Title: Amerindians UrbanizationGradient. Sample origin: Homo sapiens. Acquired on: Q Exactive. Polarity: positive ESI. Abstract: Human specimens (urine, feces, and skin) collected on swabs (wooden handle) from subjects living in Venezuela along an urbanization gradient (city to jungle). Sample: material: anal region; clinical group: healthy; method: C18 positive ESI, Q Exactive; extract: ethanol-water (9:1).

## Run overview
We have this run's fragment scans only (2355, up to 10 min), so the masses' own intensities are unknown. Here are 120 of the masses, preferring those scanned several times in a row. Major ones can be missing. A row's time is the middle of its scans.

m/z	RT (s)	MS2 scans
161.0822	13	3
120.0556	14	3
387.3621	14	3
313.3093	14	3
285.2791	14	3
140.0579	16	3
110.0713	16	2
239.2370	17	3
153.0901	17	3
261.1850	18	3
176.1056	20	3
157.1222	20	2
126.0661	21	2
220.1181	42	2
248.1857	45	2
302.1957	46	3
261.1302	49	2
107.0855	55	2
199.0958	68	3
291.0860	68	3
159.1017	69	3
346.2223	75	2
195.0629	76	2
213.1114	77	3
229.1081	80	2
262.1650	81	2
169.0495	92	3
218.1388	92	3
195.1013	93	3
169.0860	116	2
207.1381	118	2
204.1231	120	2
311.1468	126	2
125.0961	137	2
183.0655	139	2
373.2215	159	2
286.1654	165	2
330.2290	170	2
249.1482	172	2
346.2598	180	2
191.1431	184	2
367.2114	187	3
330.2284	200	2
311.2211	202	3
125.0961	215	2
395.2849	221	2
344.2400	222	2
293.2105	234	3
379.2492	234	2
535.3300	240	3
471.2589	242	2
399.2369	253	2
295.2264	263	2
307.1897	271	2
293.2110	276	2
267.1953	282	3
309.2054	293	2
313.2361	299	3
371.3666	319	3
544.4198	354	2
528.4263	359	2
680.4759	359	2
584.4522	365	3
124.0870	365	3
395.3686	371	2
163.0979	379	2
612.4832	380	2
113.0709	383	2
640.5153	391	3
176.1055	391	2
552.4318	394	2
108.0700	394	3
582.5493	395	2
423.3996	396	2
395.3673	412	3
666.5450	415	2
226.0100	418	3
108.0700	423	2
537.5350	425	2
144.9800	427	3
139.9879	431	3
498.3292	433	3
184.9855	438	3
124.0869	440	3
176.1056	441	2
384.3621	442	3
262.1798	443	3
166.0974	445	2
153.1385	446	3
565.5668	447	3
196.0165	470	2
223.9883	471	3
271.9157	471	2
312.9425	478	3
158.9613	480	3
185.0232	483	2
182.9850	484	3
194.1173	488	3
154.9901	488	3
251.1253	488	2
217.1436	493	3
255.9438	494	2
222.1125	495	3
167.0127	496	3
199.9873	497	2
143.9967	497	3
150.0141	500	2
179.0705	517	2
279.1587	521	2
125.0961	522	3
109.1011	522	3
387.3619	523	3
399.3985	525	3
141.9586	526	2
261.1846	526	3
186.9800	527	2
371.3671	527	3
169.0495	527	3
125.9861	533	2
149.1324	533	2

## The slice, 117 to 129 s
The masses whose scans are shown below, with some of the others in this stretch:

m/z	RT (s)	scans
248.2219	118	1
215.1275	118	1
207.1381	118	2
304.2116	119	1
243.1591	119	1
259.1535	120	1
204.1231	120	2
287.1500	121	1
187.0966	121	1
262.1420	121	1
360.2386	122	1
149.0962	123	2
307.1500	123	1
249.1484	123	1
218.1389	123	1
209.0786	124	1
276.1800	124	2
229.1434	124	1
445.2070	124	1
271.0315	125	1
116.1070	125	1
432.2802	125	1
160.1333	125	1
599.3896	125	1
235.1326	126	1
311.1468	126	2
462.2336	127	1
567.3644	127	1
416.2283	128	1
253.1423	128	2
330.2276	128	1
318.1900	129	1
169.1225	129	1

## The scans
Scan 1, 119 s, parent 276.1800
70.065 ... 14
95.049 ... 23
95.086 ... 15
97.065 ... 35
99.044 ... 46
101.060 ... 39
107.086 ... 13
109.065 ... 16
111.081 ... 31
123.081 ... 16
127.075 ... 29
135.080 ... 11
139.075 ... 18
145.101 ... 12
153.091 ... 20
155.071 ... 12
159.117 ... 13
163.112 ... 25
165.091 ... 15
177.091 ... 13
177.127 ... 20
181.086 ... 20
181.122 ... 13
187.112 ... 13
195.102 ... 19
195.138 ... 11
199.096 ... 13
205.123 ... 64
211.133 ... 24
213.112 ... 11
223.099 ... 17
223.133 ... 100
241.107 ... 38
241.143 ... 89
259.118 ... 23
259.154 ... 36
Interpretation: C13H26NO5+; most likely C13H22O5 as [M+NH4]+. No structure assigned.
Annotated peaks:
  95.049 = C6H7O+
  95.086 = C7H11+ loss of C6H15NO5
  97.065 = C6H9O+ loss of C7H17NO4
  99.044 = C5H7O2+ loss of C8H19NO3
  101.060 = C5H9O2+ loss of C8H17NO3
  107.086 = C8H11+
  109.065 = C7H9O+
  111.081 = C7H11O+ loss of C6H15NO4
  127.075 = C7H11O2+ loss of C6H15NO3
  139.075 = C8H11O2+
  145.101 = C11H13+
  159.117 = C12H15+
  163.112 = C11H15O+
  165.091 = C10H13O2+
  177.091 = C11H13O2+
  177.127 = C12H17O+
  181.086 = C10H13O3+
  181.122 = C11H17O2+
  187.112 = C13H15O+
  195.102 = C11H15O3+
  195.138 = C12H19O2+
  199.096 = C10H15O4+
  205.123 = C13H17O2+
  211.133 = C12H19O3+
  213.112 = C11H17O4+
  223.133 = C13H19O3+ loss of 2 H2O + NH3
  241.143 = C13H21O4+ loss of H2O + NH3
  259.154 = C13H23O5+ loss of NH3

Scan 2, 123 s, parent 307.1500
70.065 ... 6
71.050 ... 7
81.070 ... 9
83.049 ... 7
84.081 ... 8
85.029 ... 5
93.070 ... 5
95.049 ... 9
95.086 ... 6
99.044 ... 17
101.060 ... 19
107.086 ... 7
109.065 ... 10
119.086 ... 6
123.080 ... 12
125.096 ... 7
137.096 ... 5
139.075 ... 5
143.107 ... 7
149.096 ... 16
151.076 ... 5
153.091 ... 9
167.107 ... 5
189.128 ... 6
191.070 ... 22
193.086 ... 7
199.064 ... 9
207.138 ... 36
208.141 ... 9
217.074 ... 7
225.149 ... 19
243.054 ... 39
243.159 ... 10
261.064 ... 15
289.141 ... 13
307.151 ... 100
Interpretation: By mass alone: 119.086 C9H11+, 107.086 C8H11+, 95.086 C7H11+, 93.070 C7H9+, 85.029 C4H5O2+, 84.081 C5H10N+, 83.049 C5H7O+, 81.070 C6H9+, 71.050 C4H7O+, 70.065 C4H8N+. Possible markers: 84.081 (lysine or pipecolate immonium), 70.065 (proline immonium). Formula: undetermined. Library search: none.

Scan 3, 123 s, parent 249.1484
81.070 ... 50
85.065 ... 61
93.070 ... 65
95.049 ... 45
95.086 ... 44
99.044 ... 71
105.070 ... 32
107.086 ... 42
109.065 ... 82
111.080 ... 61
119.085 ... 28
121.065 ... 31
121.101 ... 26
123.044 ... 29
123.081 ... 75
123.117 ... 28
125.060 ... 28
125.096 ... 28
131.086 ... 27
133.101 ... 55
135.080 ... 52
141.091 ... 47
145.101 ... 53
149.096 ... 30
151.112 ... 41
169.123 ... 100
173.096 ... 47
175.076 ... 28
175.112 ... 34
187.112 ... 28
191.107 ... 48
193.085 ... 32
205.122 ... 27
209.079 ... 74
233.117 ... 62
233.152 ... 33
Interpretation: C15H21O3+; most likely C15H20O3 as [M+H]+. No structure assigned.
Annotated peaks:
  81.070 = C6H9+ loss of C9H12O3
  85.065 = C5H9O+ loss of C10H12O2
  93.070 = C7H9+ loss of C8H12O3
  95.049 = C6H7O+ loss of C9H14O2
  95.086 = C7H11+ loss of C8H10O3
  99.044 = C5H7O2+ loss of C10H14O
  105.070 = C8H9+ loss of C7H12O3
  107.086 = C8H11+ loss of C7H10O3
  109.065 = C7H9O+ loss of C8H12O2
  111.080 = C7H11O+ loss of C8H10O2
  119.085 = C9H11+ loss of C6H10O3
  121.065 = C8H9O+ loss of C7H12O2
  123.044 = C7H7O2+ loss of C8H14O
  123.117 = C9H15+ loss of C6H6O3
  125.060 = C7H9O2+ loss of C8H12O
  131.086 = C10H11+ loss of C5H10O3
  141.091 = C8H13O2+ loss of C7H8O
  145.101 = C11H13+ loss of C4H8O3
  151.112 = C10H15O+ loss of C5H6O2
  169.123 = C10H17O2+ loss of C5H4O
  173.096 = C12H13O+ loss of C3H8O2
  175.076 = C11H11O2+ loss of C4H10O
  175.112 = C12H15O+ loss of C3H6O2
  187.112 = C13H15O+ loss of C2H6O2
  191.107 = C12H15O2+ loss of C3H6O
  205.122 = C13H17O2+ loss of C2H4O
  233.117 = C14H17O3+ loss of CH4

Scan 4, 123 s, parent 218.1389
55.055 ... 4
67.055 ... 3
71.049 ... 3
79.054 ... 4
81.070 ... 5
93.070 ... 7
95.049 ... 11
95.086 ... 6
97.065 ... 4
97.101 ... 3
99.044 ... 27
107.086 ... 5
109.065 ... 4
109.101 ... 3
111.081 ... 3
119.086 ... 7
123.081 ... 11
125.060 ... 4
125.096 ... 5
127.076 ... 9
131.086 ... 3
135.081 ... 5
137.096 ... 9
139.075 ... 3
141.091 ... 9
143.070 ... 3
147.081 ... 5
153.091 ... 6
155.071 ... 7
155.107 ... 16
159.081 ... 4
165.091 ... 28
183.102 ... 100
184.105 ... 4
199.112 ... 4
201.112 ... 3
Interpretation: C10H20NO4+; most likely C10H16O4 as [M+NH4]+. No structure assigned.
Annotated peaks:
  81.070 = C6H9+ loss of C4H11NO4
  93.070 = C7H9+
  95.049 = C6H7O+
  95.086 = C7H11+ loss of C3H9NO4
  97.065 = C6H9O+ loss of C4H11NO3
  99.044 = C5H7O2+ loss of C5H13NO2
  107.086 = C8H11+
  119.086 = C9H11+
  125.060 = C7H9O2+
  127.076 = C7H11O2+ loss of C3H9NO2
  137.096 = C9H13O+
  141.091 = C8H13O2+ loss of C2H7NO2
  147.081 = C10H11O+
  153.091 = C9H13O2+
  155.071 = C8H11O3+
  155.107 = C9H15O2+ loss of CH5NO2
  165.091 = C10H13O2+ loss of 2 H2O + NH3
  183.102 = C10H15O3+ loss of H2O + NH3
Candidates for C10H16O4 [M+NH4]+, with the chance of each:
  6,9-dioxo-decanoic acid, CC(=O)CCC(=O)CCCCC(=O)O (17%)
  none of these (83%)

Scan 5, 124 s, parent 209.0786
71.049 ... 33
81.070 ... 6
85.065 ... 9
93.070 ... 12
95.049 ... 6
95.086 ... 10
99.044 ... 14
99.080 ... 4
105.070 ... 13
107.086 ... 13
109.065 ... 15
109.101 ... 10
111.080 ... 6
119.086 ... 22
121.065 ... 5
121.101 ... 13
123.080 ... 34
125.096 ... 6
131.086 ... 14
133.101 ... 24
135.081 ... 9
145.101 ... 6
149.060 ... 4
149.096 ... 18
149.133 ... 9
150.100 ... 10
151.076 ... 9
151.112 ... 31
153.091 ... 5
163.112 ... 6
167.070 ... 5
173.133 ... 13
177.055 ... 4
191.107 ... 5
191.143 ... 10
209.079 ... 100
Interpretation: By mass alone: 109.101 C8H13+, 107.086 C8H11+, 95.086 C7H11+, 93.070 C7H9+, 81.070 C6H9+, 71.049 C4H7O+. Formula: undetermined. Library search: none.

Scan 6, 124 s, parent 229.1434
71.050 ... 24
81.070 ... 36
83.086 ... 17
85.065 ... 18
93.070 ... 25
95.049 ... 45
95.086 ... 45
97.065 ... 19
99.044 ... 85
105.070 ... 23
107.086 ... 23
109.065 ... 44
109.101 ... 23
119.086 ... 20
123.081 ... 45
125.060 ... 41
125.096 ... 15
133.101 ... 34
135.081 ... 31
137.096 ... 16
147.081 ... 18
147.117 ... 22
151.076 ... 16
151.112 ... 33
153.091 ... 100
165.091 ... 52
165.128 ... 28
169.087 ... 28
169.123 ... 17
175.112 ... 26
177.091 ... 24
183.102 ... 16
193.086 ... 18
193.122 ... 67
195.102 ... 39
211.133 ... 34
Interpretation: C12H21O4+; most likely C12H20O4 as [M+H]+. No structure assigned.
Annotated peaks:
  71.050 = C4H7O+ loss of C8H14O3
  81.070 = C6H9+ loss of C6H12O4
  83.086 = C6H11+ loss of C6H10O4
  85.065 = C5H9O+ loss of C7H12O3
  93.070 = C7H9+ loss of C5H12O4
  95.049 = C6H7O+ loss of C6H14O3
  95.086 = C7H11+ loss of C5H10O4
  97.065 = C6H9O+ loss of C6H12O3
  99.044 = C5H7O2+ loss of C7H14O2
  105.070 = C8H9+
  107.086 = C8H11+ loss of C4H10O4
  109.065 = C7H9O+ loss of C5H12O3
  109.101 = C8H13+ loss of C4H8O4
  119.086 = C9H11+
  125.060 = C7H9O2+ loss of C5H12O2
  137.096 = C9H13O+ loss of C3H8O3
  147.081 = C10H11O+
  147.117 = C11H15+
  151.076 = C9H11O2+
  151.112 = C10H15O+ loss of C2H6O3
  153.091 = C9H13O2+ loss of C3H8O2
  165.091 = C10H13O2+
  165.128 = C11H17O+ loss of CH2O2 + H2O
  169.087 = C9H13O3+ loss of C3H8O
  169.123 = C10H17O2+ loss of C2H4O2
  175.112 = C12H15O+ loss of 3 H2O
  177.091 = C11H13O2+
  183.102 = C10H15O3+ loss of C2H6O
  193.122 = C12H17O2+ loss of 2 H2O
  195.102 = C11H15O3+
  211.133 = C12H19O3+ loss of H2O

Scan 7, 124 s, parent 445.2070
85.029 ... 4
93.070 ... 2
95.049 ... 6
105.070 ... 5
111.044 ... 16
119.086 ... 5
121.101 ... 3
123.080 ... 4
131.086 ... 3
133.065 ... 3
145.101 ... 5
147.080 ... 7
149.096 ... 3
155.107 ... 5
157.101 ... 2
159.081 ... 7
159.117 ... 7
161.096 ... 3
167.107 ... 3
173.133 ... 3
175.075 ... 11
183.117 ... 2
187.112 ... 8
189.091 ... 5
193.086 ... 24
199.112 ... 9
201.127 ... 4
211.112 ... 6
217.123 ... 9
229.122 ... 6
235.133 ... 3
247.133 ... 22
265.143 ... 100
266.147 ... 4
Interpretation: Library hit: CC(C=CC1(O)C2(C)COC1(C)CC(OC1OC(CO)C(O)C(O)C1O)C2)=CC(=O)O; C21H32O10; [M+H]+. A positional isomer or stereoisomer could give the same spectrum. Belongs to Lipids and lipid-like molecules > Prenol lipids.
Annotated peaks:
  85.029 = C4H5O2+
  93.070 = C7H9+
  95.049 = C6H7O+
  105.070 = C8H9+
  111.044 = C6H7O2+
  119.086 = C9H11+
  131.086 = C10H11+
  133.065 = C9H9O+
  145.101 = C11H13+
  147.080 = C10H11O+
  157.101 = C12H13+
  159.081 = C11H11O+
  159.117 = C12H15+
  161.096 = C11H13O+
  173.133 = C13H17+
  175.075 = C11H11O2+
  183.117 = C14H15+
  187.112 = C13H15O+
  189.091 = C12H13O2+
  193.086 = C11H13O3+
  199.112 = C14H15O+
  201.127 = C14H17O+
  211.112 = C15H15O+
  217.123 = C14H17O2+
  229.122 = C15H17O2+
  247.133 = C15H19O3+ loss of C6H14O7
  265.143 = C15H21O4+ loss of C6H12O6

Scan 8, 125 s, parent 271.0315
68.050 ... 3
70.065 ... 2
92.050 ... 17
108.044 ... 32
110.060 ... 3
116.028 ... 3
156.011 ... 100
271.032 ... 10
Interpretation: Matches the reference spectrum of sulfamethizole. Formula C9H10N4O2S2, ion [M+H]+, structure Cc1nnc(NS(=O)(=O)c2ccc(N)cc2)s1. Compound class: Benzenoids / Benzene and substituted derivatives.
Annotated peaks:
  92.050 = C6H6N+ loss of C3H5N3O2S2
  108.044 = C6H6NO+ loss of C3H5N3OS2
  110.060 = C6H8NO+ loss of C3H3N3OS2
  116.028 = C3H6N3S+ loss of C6H5NO2S
  156.011 = C6H6NO2S+ loss of C3H5N3S
  271.032 = precursor

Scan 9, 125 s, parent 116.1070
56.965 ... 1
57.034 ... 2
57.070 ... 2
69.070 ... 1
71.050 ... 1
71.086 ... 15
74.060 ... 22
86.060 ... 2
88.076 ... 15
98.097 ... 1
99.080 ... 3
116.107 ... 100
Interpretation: Composition C6H14NO+; not identified further. Class: Fatty Acyls.
Annotated peaks:
  57.034 = C3H5O+ loss of C3H9N
  57.070 = C4H9+ loss of C2H5NO
  69.070 = C5H9+ loss of CH5NO
  71.050 = C4H7O+ loss of C2H7N
  71.086 = C5H11+ loss of CH3NO
  74.060 = C3H8NO+ loss of C3H6
  86.060 = C4H8NO+ loss of C2H6
  88.076 = C4H10NO+ loss of C2H4
  99.080 = C6H11O+ loss of NH3
  116.107 = precursor

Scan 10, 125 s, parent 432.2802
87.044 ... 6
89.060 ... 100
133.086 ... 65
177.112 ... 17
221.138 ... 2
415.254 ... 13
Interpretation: [M+NH4]+ of C18H38O10, probably Nonaethylene glycol, OCCOCCOCCOCCOCCOCCOCCOCCOCCO. Class: Organooxygen compounds.
Annotated peaks:
  87.044 = C4H7O2+
  89.060 = C4H9O2+
  177.112 = C8H17O4+
  415.254 = C18H39O10+ loss of NH3
Candidates for C18H38O10 [M+NH4]+, with the chance of each:
  Nonaethylene glycol, OCCOCCOCCOCCOCCOCCOCCOCCOCCO (88%)
  none of these (12%)

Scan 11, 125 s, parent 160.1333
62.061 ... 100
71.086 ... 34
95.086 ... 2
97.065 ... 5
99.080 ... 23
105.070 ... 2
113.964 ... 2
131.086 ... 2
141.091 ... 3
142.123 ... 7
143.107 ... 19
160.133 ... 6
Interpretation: Composition C8H18NO2+; not identified further. Class: Organonitrogen compounds.
Annotated peaks:
  62.061 = C2H8NO+ loss of C6H10O
  71.086 = C5H11+ loss of C3H7NO2
  97.065 = C6H9O+
  99.080 = C6H11O+ loss of C2H7NO
  142.123 = C8H16NO+ loss of H2O
  143.107 = C8H15O2+ loss of NH3
  160.133 = precursor

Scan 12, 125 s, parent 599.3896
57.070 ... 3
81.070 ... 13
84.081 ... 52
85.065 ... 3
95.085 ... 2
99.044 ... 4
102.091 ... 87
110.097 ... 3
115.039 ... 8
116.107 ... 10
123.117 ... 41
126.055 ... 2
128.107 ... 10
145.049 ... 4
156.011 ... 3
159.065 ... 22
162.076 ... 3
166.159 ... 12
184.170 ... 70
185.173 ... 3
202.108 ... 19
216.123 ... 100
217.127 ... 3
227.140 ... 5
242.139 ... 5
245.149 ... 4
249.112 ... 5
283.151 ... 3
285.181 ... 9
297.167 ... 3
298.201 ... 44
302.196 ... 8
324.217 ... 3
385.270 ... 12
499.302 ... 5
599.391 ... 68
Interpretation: By mass alone: 166.159 C11H20N+, 123.117 C9H15+, 115.039 C5H7O3+, 84.081 C5H10N+, 81.070 C6H9+. Possible markers: 84.081 (lysine or pipecolate immonium). Ranked ion formulas (unconfirmed): C31H55N2O9+ 0.14. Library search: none.

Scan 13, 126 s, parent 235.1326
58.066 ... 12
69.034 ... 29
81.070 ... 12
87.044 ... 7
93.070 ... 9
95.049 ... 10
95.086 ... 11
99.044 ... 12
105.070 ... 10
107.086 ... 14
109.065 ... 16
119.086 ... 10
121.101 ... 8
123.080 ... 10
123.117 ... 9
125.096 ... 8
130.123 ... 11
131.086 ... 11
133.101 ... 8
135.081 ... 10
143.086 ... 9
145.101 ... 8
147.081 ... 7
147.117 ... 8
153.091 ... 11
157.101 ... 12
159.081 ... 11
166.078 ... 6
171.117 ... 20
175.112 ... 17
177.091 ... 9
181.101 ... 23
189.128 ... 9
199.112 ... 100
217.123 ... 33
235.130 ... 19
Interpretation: C14H19O3+; most likely C14H18O3 as [M+H]+. No structure assigned.
Annotated peaks:
  69.034 = C4H5O+ loss of C10H14O2
  81.070 = C6H9+ loss of C8H10O3
  87.044 = C4H7O2+ loss of C10H12O
  93.070 = C7H9+ loss of C7H10O3
  95.049 = C6H7O+ loss of C8H12O2
  95.086 = C7H11+ loss of C7H8O3
  99.044 = C5H7O2+ loss of C9H12O
  105.070 = C8H9+ loss of C6H10O3
  107.086 = C8H11+ loss of C6H8O3
  109.065 = C7H9O+ loss of C7H10O2
  119.086 = C9H11+ loss of C5H8O3
  123.117 = C9H15+ loss of C5H4O3
  131.086 = C10H11+ loss of C4H8O3
  143.086 = C11H11+ loss of C3H8O3
  145.101 = C11H13+ loss of C3H6O3
  147.081 = C10H11O+ loss of C4H8O2
  147.117 = C11H15+ loss of C3H4O3
  153.091 = C9H13O2+ loss of C5H6O
  157.101 = C12H13+ loss of C2H6O3
  159.081 = C11H11O+ loss of C3H8O2
  171.117 = C13H15+ loss of CH2O2 + H2O
  175.112 = C12H15O+ loss of C2H4O2
  177.091 = C11H13O2+ loss of C3H6O
  181.101 = C14H13+ loss of 3 H2O
  189.128 = C13H17O+ loss of CH2O2
  199.112 = C14H15O+ loss of 2 H2O
  217.123 = C14H17O2+ loss of H2O

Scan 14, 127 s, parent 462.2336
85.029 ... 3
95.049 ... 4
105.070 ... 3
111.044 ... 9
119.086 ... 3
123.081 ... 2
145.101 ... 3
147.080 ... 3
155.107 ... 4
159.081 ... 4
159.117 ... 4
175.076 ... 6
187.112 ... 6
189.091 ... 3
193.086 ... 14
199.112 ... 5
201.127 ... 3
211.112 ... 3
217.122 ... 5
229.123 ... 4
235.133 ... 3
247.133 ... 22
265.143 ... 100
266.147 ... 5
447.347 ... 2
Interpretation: Comes out with scan 7, and the two masses fit one molecule, C21H32O10, as [M+H]+ there and [M+NH4]+ here. Without that clue: Tentatively dihydrophaseic acid 4-O-glucoside, CC(C=CC1(O)C2(C)COC1(C)CC(OC1OC(CO)C(O)C(O)C1O)C2)=CC(=O)O or a related isomer (C21H32O10, [M+NH4]+). Class: Prenol lipids.
Annotated peaks:
  111.044 = C6H7O2+
  159.081 = C11H11O+
  175.076 = C11H11O2+
  187.112 = C13H15O+
  193.086 = C11H13O3+
  199.112 = C14H15O+
  217.122 = C14H17O2+
  229.123 = C15H17O2+
  247.133 = C15H19O3+
  265.143 = C15H21O4+ loss of C6H15NO6
Candidates for C21H32O10 [M+NH4]+, with the chance of each:
  dihydrophaseic acid 4-O-glucoside, CC(C=CC1(O)C2(C)COC1(C)CC(OC1OC(CO)C(O)C(O)C1O)C2)=CC(=O)O (42%)
  CC1C2(OC3OC(CO)C(O)C(O)C3O)CC34CC(=O)OC3(CC(O)C4C)C1(C)CO2 (11%)
  none of these (47%)

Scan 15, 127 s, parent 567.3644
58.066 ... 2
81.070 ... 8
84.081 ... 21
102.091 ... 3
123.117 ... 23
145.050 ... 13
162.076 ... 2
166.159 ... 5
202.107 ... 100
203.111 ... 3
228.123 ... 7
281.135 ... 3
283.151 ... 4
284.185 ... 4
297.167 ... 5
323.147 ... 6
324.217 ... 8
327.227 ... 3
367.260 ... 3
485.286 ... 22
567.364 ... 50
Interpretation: C30H51N2O8+; most likely C30H50N2O8 as [M+H]+. No structure assigned.
Annotated peaks:
  81.070 = C6H9+
  84.081 = C5H10N+
  123.117 = C9H15+
  145.050 = C6H9O4+
  166.159 = C11H20N+
  202.107 = C9H16NO4+
  228.123 = C11H18NO4+
  283.151 = C10H23N2O7+
  297.167 = C11H25N2O7+
  323.147 = C12H23N2O8+
  324.217 = C18H30NO4+
  485.286 = C24H41N2O8+ loss of C6H10
  567.364 = precursor

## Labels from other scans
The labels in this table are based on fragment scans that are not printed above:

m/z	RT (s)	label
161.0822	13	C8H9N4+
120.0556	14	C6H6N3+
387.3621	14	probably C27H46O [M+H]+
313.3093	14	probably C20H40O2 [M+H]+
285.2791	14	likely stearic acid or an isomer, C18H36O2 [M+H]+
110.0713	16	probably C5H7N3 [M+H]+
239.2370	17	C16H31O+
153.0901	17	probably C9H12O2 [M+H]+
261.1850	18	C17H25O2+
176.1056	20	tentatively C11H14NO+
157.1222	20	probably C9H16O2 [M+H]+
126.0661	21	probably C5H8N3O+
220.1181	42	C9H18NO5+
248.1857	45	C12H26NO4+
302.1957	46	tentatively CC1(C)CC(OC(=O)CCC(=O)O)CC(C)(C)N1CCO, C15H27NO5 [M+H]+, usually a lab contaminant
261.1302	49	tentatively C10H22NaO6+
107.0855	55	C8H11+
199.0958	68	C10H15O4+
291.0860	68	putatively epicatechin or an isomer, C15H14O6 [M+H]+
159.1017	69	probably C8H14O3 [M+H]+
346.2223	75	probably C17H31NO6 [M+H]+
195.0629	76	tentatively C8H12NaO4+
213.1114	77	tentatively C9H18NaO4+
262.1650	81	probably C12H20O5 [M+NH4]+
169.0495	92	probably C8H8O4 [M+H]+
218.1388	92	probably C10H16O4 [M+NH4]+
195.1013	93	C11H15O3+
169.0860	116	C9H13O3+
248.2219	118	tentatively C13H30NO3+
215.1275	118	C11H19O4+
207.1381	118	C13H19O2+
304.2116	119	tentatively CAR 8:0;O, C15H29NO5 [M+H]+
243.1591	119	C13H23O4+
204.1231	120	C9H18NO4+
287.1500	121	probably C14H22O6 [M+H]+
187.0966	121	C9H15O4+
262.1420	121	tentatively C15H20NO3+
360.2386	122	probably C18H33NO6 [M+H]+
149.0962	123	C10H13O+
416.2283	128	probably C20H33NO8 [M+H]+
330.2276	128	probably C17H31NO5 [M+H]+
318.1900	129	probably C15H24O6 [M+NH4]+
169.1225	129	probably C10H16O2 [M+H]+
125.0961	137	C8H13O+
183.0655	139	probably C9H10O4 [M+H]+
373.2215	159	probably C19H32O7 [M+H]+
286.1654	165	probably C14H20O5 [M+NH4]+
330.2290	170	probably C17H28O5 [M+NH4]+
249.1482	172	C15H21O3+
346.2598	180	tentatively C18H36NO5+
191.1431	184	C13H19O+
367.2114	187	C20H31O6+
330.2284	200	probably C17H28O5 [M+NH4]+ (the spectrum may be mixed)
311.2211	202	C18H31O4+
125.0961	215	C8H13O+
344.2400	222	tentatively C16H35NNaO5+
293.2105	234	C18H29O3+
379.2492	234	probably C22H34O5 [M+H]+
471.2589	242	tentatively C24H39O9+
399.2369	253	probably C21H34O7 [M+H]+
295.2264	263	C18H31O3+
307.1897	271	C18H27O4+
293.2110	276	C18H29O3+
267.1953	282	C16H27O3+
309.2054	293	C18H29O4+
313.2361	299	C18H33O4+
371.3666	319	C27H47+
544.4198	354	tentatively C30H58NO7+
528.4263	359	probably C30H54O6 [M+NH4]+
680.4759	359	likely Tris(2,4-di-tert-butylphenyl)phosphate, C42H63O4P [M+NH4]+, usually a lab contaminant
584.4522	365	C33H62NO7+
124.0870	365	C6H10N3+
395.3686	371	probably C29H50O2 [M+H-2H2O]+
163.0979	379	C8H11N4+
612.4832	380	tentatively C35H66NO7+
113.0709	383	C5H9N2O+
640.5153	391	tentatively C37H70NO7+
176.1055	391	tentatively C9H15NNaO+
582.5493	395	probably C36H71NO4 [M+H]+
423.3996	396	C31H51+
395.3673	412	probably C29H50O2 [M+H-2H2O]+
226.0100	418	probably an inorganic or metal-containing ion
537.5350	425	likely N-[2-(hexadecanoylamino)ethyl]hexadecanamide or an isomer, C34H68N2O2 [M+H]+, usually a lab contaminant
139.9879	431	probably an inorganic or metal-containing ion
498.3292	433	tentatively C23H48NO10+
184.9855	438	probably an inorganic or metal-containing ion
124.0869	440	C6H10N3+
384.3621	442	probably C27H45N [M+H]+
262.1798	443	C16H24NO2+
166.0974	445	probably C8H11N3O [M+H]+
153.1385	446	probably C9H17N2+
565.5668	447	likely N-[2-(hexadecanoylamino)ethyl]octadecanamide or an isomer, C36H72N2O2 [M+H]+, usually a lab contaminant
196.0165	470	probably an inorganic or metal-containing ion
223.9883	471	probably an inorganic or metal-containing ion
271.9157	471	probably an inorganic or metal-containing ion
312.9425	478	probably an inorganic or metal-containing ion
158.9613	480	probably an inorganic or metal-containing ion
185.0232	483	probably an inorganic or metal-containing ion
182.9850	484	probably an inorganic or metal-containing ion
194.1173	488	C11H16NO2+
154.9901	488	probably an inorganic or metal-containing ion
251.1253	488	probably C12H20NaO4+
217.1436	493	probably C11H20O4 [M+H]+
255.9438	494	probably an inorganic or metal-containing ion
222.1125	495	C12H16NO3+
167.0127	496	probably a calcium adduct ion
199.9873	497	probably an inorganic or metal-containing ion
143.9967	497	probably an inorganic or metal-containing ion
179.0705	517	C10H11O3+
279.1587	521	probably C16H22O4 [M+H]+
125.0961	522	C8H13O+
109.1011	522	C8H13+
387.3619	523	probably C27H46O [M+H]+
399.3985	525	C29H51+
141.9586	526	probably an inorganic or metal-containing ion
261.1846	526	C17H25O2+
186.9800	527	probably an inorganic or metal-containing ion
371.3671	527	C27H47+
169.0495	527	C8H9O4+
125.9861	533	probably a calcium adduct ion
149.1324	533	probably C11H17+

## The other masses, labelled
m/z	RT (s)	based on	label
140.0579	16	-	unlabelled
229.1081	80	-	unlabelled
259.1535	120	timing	probably [M+H]+ of the molecule that gives 276.1800 (C13H22O5)
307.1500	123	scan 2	unlabelled
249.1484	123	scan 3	probably C15H20O3 [M+H]+
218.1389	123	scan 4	probably C10H16O4 [M+NH4]+
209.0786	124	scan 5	unlabelled
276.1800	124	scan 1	probably C13H22O5 [M+NH4]+
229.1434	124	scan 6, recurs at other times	probably C12H20O4 [M+H]+ (perhaps background, or a peak's tail)
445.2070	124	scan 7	putatively CC(C=CC1(O)C2(C)COC1(C)CC(OC1OC(CO)C(O)C(O)C1O)C2)=CC(=O)O or an isomer, C21H32O10 [M+H]+
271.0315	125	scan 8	putatively sulfamethizole, C9H10N4O2S2 [M+H]+, often an added standard
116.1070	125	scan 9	C6H14NO+
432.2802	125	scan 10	likely Nonaethylene glycol, C18H38O10 [M+NH4]+, usually a lab contaminant
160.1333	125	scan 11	C8H18NO2+
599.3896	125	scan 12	unlabelled
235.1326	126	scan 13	probably C14H18O3 [M+H]+
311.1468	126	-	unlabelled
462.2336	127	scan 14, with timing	tentatively dihydrophaseic acid 4-O-glucoside or an isomer, C21H32O10 [M+NH4]+, though it may just be [M+NH4]+ of the molecule that gives 445.2070 (C21H32O10)
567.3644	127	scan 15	probably C30H50N2O8 [M+H]+
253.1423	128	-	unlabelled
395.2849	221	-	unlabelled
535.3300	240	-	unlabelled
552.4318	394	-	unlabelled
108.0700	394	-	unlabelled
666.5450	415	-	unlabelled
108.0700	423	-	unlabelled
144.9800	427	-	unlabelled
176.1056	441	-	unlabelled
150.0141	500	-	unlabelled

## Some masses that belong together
- At 124 s, 2 masses probably come from one molecule, C13H22O5: 276.1800 [M+NH4]+ and 259.1535 [M+H]+.